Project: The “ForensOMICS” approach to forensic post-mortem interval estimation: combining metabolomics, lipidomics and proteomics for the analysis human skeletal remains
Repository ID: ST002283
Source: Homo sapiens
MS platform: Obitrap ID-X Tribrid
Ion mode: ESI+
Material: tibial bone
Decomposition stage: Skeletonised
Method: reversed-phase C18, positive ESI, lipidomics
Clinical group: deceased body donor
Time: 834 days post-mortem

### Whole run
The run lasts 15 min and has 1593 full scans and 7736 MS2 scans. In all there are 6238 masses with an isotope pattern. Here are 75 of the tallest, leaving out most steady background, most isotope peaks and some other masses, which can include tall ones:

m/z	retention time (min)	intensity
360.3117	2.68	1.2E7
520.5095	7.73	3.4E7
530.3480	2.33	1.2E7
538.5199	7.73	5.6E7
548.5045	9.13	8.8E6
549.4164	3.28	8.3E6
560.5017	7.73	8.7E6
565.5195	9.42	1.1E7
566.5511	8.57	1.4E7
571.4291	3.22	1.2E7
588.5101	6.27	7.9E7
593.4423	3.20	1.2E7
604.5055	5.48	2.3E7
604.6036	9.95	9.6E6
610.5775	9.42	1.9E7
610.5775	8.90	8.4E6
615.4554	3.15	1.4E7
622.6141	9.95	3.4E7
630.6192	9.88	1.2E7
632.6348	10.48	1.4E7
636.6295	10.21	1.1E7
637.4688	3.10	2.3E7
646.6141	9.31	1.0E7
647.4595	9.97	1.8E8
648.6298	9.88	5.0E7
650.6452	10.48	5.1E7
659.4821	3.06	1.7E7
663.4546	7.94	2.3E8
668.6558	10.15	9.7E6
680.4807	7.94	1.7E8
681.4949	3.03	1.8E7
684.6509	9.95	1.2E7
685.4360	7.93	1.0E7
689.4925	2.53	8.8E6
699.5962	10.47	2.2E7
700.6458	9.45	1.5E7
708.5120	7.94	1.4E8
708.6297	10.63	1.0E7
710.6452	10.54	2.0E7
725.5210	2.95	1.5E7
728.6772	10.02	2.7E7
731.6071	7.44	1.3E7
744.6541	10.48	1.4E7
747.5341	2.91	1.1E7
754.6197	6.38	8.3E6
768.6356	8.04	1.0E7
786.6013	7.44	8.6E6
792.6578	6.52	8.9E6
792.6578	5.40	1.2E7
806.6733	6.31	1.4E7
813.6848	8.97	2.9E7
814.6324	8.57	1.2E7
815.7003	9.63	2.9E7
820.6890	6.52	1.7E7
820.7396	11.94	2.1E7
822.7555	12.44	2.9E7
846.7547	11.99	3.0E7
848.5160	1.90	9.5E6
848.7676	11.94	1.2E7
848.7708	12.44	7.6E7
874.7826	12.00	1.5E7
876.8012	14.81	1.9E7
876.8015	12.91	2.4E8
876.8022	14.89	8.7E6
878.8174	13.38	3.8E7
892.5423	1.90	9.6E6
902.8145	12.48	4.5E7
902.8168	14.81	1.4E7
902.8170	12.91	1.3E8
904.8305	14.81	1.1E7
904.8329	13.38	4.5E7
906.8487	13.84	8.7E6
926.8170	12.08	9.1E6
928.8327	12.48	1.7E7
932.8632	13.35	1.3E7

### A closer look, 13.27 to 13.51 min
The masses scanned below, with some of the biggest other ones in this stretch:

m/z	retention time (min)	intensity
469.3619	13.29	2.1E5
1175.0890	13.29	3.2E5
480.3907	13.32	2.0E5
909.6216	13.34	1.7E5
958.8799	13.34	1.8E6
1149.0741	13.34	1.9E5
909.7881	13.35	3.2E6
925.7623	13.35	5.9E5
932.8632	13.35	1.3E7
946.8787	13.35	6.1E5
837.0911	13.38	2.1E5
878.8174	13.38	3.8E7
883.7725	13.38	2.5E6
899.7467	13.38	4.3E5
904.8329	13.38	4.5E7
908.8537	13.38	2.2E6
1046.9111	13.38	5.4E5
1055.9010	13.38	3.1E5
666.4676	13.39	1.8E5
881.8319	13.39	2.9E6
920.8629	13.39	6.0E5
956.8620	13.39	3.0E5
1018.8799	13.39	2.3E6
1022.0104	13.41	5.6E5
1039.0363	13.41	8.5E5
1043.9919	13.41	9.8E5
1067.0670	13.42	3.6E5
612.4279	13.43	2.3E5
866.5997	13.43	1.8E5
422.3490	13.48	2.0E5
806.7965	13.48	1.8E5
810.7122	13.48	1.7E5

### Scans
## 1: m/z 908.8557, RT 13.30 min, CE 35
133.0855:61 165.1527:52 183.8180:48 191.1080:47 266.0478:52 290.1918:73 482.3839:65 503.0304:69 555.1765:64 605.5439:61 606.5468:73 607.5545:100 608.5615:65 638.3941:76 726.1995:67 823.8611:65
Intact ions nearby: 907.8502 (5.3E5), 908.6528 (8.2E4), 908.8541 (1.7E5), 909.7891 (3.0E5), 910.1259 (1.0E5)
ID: Tentative composition C57H112NO6+. What was isolated is the M+2 isotope of that ion.

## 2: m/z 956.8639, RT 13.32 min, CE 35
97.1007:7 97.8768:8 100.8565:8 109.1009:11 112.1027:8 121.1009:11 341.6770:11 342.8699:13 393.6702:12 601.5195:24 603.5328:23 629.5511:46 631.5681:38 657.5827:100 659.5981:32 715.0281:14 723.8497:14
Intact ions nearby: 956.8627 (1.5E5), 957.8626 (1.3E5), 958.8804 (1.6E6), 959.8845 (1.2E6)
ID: Lipid: TG 58:4 (C61H110O6, [M+NH4]+).
Peak formulas, by exact mass: m/z 659.5981 C43H79O4+; m/z 657.5827 C43H77O4+; m/z 631.5681 C41H75O4+; m/z 629.5511 C41H73O4+; m/z 603.5328 C39H71O4+; m/z 601.5195 C39H69O4+; m/z 121.1009 C9H13+; m/z 109.1009 C8H13+; m/z 97.1007 C7H13+

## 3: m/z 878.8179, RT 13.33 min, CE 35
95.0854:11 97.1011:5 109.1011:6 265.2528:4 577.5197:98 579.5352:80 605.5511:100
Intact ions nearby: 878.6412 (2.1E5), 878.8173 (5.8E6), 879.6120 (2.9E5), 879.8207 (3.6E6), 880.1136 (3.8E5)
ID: triacylglycerol; TG 52:1; C55H104O6; [M+NH4]+.
Peak formulas, by exact mass: m/z 605.5511 C39H73O4+; m/z 579.5352 C37H71O4+; m/z 577.5197 C37H69O4+; m/z 265.2528 C18H33O+; m/z 109.1011 C8H13+; m/z 97.1011 C7H13+; m/z 95.0854 C7H11+

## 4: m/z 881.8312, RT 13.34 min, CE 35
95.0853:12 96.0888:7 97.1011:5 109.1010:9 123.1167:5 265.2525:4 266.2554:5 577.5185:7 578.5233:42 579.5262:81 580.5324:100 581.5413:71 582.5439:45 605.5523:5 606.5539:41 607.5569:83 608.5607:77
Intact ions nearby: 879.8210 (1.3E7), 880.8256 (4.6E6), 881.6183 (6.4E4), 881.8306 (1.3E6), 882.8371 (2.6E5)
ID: By mass alone: 109.1010 C8H13+, 95.0853 C7H11+. Formula: undetermined. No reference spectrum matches.

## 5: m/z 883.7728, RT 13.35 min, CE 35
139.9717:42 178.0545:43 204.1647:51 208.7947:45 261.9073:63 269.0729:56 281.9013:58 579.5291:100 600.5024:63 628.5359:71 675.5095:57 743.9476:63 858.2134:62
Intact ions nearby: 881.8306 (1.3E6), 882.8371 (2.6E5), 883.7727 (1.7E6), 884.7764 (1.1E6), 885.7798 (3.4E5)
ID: Appears at about the same time as scan 3, and together they fit one molecule, C55H104O6, as [M+NH4]+ there and [M+Na]+ here. The ion is then C55H104NaO6+.

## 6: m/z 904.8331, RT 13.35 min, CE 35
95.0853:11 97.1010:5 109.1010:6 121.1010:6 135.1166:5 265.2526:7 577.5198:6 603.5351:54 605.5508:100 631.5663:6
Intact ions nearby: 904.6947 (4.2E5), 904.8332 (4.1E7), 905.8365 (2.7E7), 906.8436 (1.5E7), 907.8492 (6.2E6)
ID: [M+NH4]+ of TG 54:2, C57H106O6 (rule-based lipid annotation).
Peak formulas, by exact mass: m/z 631.5663 C41H75O4+; m/z 605.5508 C39H73O4+; m/z 603.5351 C39H71O4+; m/z 577.5198 C37H69O4+; m/z 265.2526 C18H33O+; m/z 135.1166 C10H15+; m/z 121.1010 C9H13+; m/z 109.1010 C8H13+; m/z 97.1010 C7H13+; m/z 95.0853 C7H11+

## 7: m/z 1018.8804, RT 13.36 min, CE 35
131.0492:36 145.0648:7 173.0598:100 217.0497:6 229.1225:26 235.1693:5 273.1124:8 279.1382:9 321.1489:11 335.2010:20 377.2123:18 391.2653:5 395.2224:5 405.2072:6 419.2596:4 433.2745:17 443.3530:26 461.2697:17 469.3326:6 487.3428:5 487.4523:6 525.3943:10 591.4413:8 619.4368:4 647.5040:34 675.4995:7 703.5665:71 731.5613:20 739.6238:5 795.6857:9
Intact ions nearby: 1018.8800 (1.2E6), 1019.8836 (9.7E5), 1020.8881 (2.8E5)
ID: Tentative composition C66H116NO6+.
Peak formulas, by exact mass: m/z 795.6857 C52H91O5+; m/z 739.6238 C48H83O5+; m/z 703.5665 C47H75O4+; m/z 647.5040 C43H67O4+; m/z 591.4413 C39H59O4+; m/z 487.4523 C33H59O2+; m/z 487.3428 C30H47O5+; m/z 469.3326 C30H45O4+; m/z 461.2697 C30H37O4+; m/z 443.3530 C29H47O3+; m/z 433.2745 C29H37O3+; m/z 405.2072 C26H29O4+; m/z 395.2224 C25H31O4+; m/z 377.2123 C25H29O3+; m/z 335.2010 C23H27O2+; m/z 321.1489 C21H21O3+; m/z 279.1382 C19H19O2+; m/z 273.1124 C16H17O4+; m/z 235.1693 C15H23O2+; m/z 229.1225 C15H17O2+; m/z 217.0497 C12H9O4+; m/z 173.0598 C11H9O2+; m/z 145.0648 C10H9O+; m/z 131.0492 C9H7O+

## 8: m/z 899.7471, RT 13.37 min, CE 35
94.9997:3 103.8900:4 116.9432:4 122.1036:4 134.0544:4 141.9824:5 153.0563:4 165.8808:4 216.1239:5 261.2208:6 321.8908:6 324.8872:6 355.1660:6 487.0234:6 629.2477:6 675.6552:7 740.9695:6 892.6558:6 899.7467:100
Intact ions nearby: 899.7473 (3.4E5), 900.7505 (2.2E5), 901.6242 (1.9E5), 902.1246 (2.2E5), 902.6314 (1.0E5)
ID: Appears at about the same time as scan 3, and together they fit one molecule, C55H104O6, as [M+NH4]+ there and [M+K]+ here. The ion is then C55H104KO6+.

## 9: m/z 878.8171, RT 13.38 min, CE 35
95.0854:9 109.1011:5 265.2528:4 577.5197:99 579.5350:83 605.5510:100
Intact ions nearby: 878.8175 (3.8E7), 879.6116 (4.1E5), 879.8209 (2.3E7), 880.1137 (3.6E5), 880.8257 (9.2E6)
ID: [M+NH4]+ of TG 52:1, C55H104O6 (rule-based lipid annotation).
Peak formulas, by exact mass: m/z 605.5510 C39H73O4+; m/z 579.5350 C37H71O4+; m/z 577.5197 C37H69O4+; m/z 265.2528 C18H33O+; m/z 109.1011 C8H13+; m/z 95.0854 C7H11+

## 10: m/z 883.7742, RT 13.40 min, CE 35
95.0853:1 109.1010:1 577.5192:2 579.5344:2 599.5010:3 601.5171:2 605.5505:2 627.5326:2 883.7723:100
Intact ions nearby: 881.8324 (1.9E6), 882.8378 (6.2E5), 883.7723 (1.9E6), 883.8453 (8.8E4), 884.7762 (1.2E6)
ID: Appears at about the same time as scan 3, and together they fit one molecule, C55H104O6, as [M+NH4]+ there and [M+Na]+ here. So this ion is probably C55H104NaO6+.
Peak formulas, by exact mass: m/z 883.7723 precursor; m/z 627.5326 C39H72NaO4+; m/z 605.5505 C39H73O4+; m/z 599.5010 C37H68NaO4+; m/z 579.5344 C37H71O4+; m/z 577.5192 C37H69O4+; m/z 109.1010 C8H13+; m/z 95.0853 C7H11+

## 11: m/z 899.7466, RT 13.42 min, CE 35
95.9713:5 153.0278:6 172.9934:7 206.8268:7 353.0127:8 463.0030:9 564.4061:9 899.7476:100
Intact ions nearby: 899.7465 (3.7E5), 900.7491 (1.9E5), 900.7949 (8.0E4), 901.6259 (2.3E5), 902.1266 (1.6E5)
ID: Appears at about the same time as scan 3, and the two masses fit one molecule, C55H104O6, as [M+NH4]+ there and [M+K]+ here. That would make the ion C55H104KO6+.

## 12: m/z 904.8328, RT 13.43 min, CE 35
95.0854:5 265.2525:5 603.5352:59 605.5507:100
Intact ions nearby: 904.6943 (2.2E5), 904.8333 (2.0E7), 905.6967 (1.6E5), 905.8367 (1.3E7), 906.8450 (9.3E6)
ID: triacylglycerol; TG 54:2; C57H106O6; [M+NH4]+.
Peak formulas, by exact mass: m/z 605.5507 C39H73O4+; m/z 603.5352 C39H71O4+; m/z 265.2525 C18H33O+; m/z 95.0854 C7H11+

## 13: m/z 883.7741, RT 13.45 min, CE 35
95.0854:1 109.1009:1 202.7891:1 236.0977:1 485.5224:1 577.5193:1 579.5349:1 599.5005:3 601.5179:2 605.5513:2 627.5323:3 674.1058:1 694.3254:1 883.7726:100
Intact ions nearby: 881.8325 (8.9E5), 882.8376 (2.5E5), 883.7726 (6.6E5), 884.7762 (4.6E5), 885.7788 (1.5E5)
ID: Comes out with scan 3, and the two masses fit one molecule, C55H104O6, as [M+NH4]+ there and [M+Na]+ here. So this ion is probably C55H104NaO6+.
Peak formulas, by exact mass: m/z 883.7726 precursor; m/z 627.5323 C39H72NaO4+; m/z 605.5513 C39H73O4+; m/z 599.5005 C37H68NaO4+; m/z 579.5349 C37H71O4+; m/z 577.5193 C37H69O4+; m/z 109.1009 C8H13+; m/z 95.0854 C7H11+

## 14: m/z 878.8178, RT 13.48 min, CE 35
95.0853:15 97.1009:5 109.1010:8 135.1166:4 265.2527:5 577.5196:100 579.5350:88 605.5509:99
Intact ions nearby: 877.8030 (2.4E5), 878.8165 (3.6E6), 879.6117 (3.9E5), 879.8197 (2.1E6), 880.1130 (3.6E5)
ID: Lipid: TG 52:1 (C55H104O6, [M+NH4]+). Sum composition; the individual chains are not resolved.
Peak formulas, by exact mass: m/z 605.5509 C39H73O4+; m/z 579.5350 C37H71O4+; m/z 577.5196 C37H69O4+; m/z 265.2527 C18H33O+; m/z 135.1166 C10H15+; m/z 109.1010 C8H13+; m/z 97.1009 C7H13+; m/z 95.0853 C7H11+

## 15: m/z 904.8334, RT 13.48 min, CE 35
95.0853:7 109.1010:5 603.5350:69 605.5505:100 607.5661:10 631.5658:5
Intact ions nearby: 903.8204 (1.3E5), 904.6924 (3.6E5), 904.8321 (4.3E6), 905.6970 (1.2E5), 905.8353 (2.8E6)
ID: Level 3: TG 54:2 | C57H106O6 | [M+NH4]+.
Peak formulas, by exact mass: m/z 631.5658 C41H75O4+; m/z 607.5661 C39H75O4+; m/z 605.5505 C39H73O4+; m/z 603.5350 C39H71O4+; m/z 109.1010 C8H13+; m/z 95.0853 C7H11+

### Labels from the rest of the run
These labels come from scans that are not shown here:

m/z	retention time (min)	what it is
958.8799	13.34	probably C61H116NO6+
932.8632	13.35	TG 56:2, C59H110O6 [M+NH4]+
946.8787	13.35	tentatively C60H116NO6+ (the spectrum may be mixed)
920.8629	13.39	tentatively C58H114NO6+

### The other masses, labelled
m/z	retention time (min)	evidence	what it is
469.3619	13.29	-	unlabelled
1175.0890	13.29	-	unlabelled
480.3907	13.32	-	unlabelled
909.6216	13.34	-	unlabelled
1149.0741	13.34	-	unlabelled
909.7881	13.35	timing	probably [M+Na]+ of the molecule that gives 904.8329 (TG 54:2)
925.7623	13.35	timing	probably [M+K]+ of the molecule that gives 904.8329 (TG 54:2)
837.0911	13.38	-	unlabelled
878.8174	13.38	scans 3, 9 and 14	TG 52:1, C55H104O6 [M+NH4]+
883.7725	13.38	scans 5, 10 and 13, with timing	probably [M+Na]+ of the molecule that gives 878.8174 (TG 52:1)
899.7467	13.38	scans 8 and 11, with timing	probably [M+K]+ of the molecule that gives 878.8174 (TG 52:1)
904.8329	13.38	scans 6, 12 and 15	TG 54:2, C57H106O6 [M+NH4]+
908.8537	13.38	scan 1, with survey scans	probably an isotope peak of 904.8329
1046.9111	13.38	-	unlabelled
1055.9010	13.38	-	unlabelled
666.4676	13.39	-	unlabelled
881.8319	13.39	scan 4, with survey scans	probably an isotope peak of 878.8174
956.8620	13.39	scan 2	TG 58:4, C61H110O6 [M+NH4]+
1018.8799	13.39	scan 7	tentatively C66H116NO6+
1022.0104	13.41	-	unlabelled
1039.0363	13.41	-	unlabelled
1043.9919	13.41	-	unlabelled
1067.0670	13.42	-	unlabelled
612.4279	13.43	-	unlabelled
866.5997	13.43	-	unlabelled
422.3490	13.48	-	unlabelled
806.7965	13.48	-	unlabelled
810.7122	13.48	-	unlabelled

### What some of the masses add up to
- At 13.38 min, 3 masses probably come from one molecule, TG 54:2 (C57H106O6): 904.8329 [M+NH4]+, 909.7881 [M+Na]+ and 925.7623 [M+K]+.
- At 13.38 min, 3 masses probably come from one molecule, TG 52:1 (C55H104O6): 878.8174 [M+NH4]+, 883.7725 [M+Na]+ and 899.7467 [M+K]+.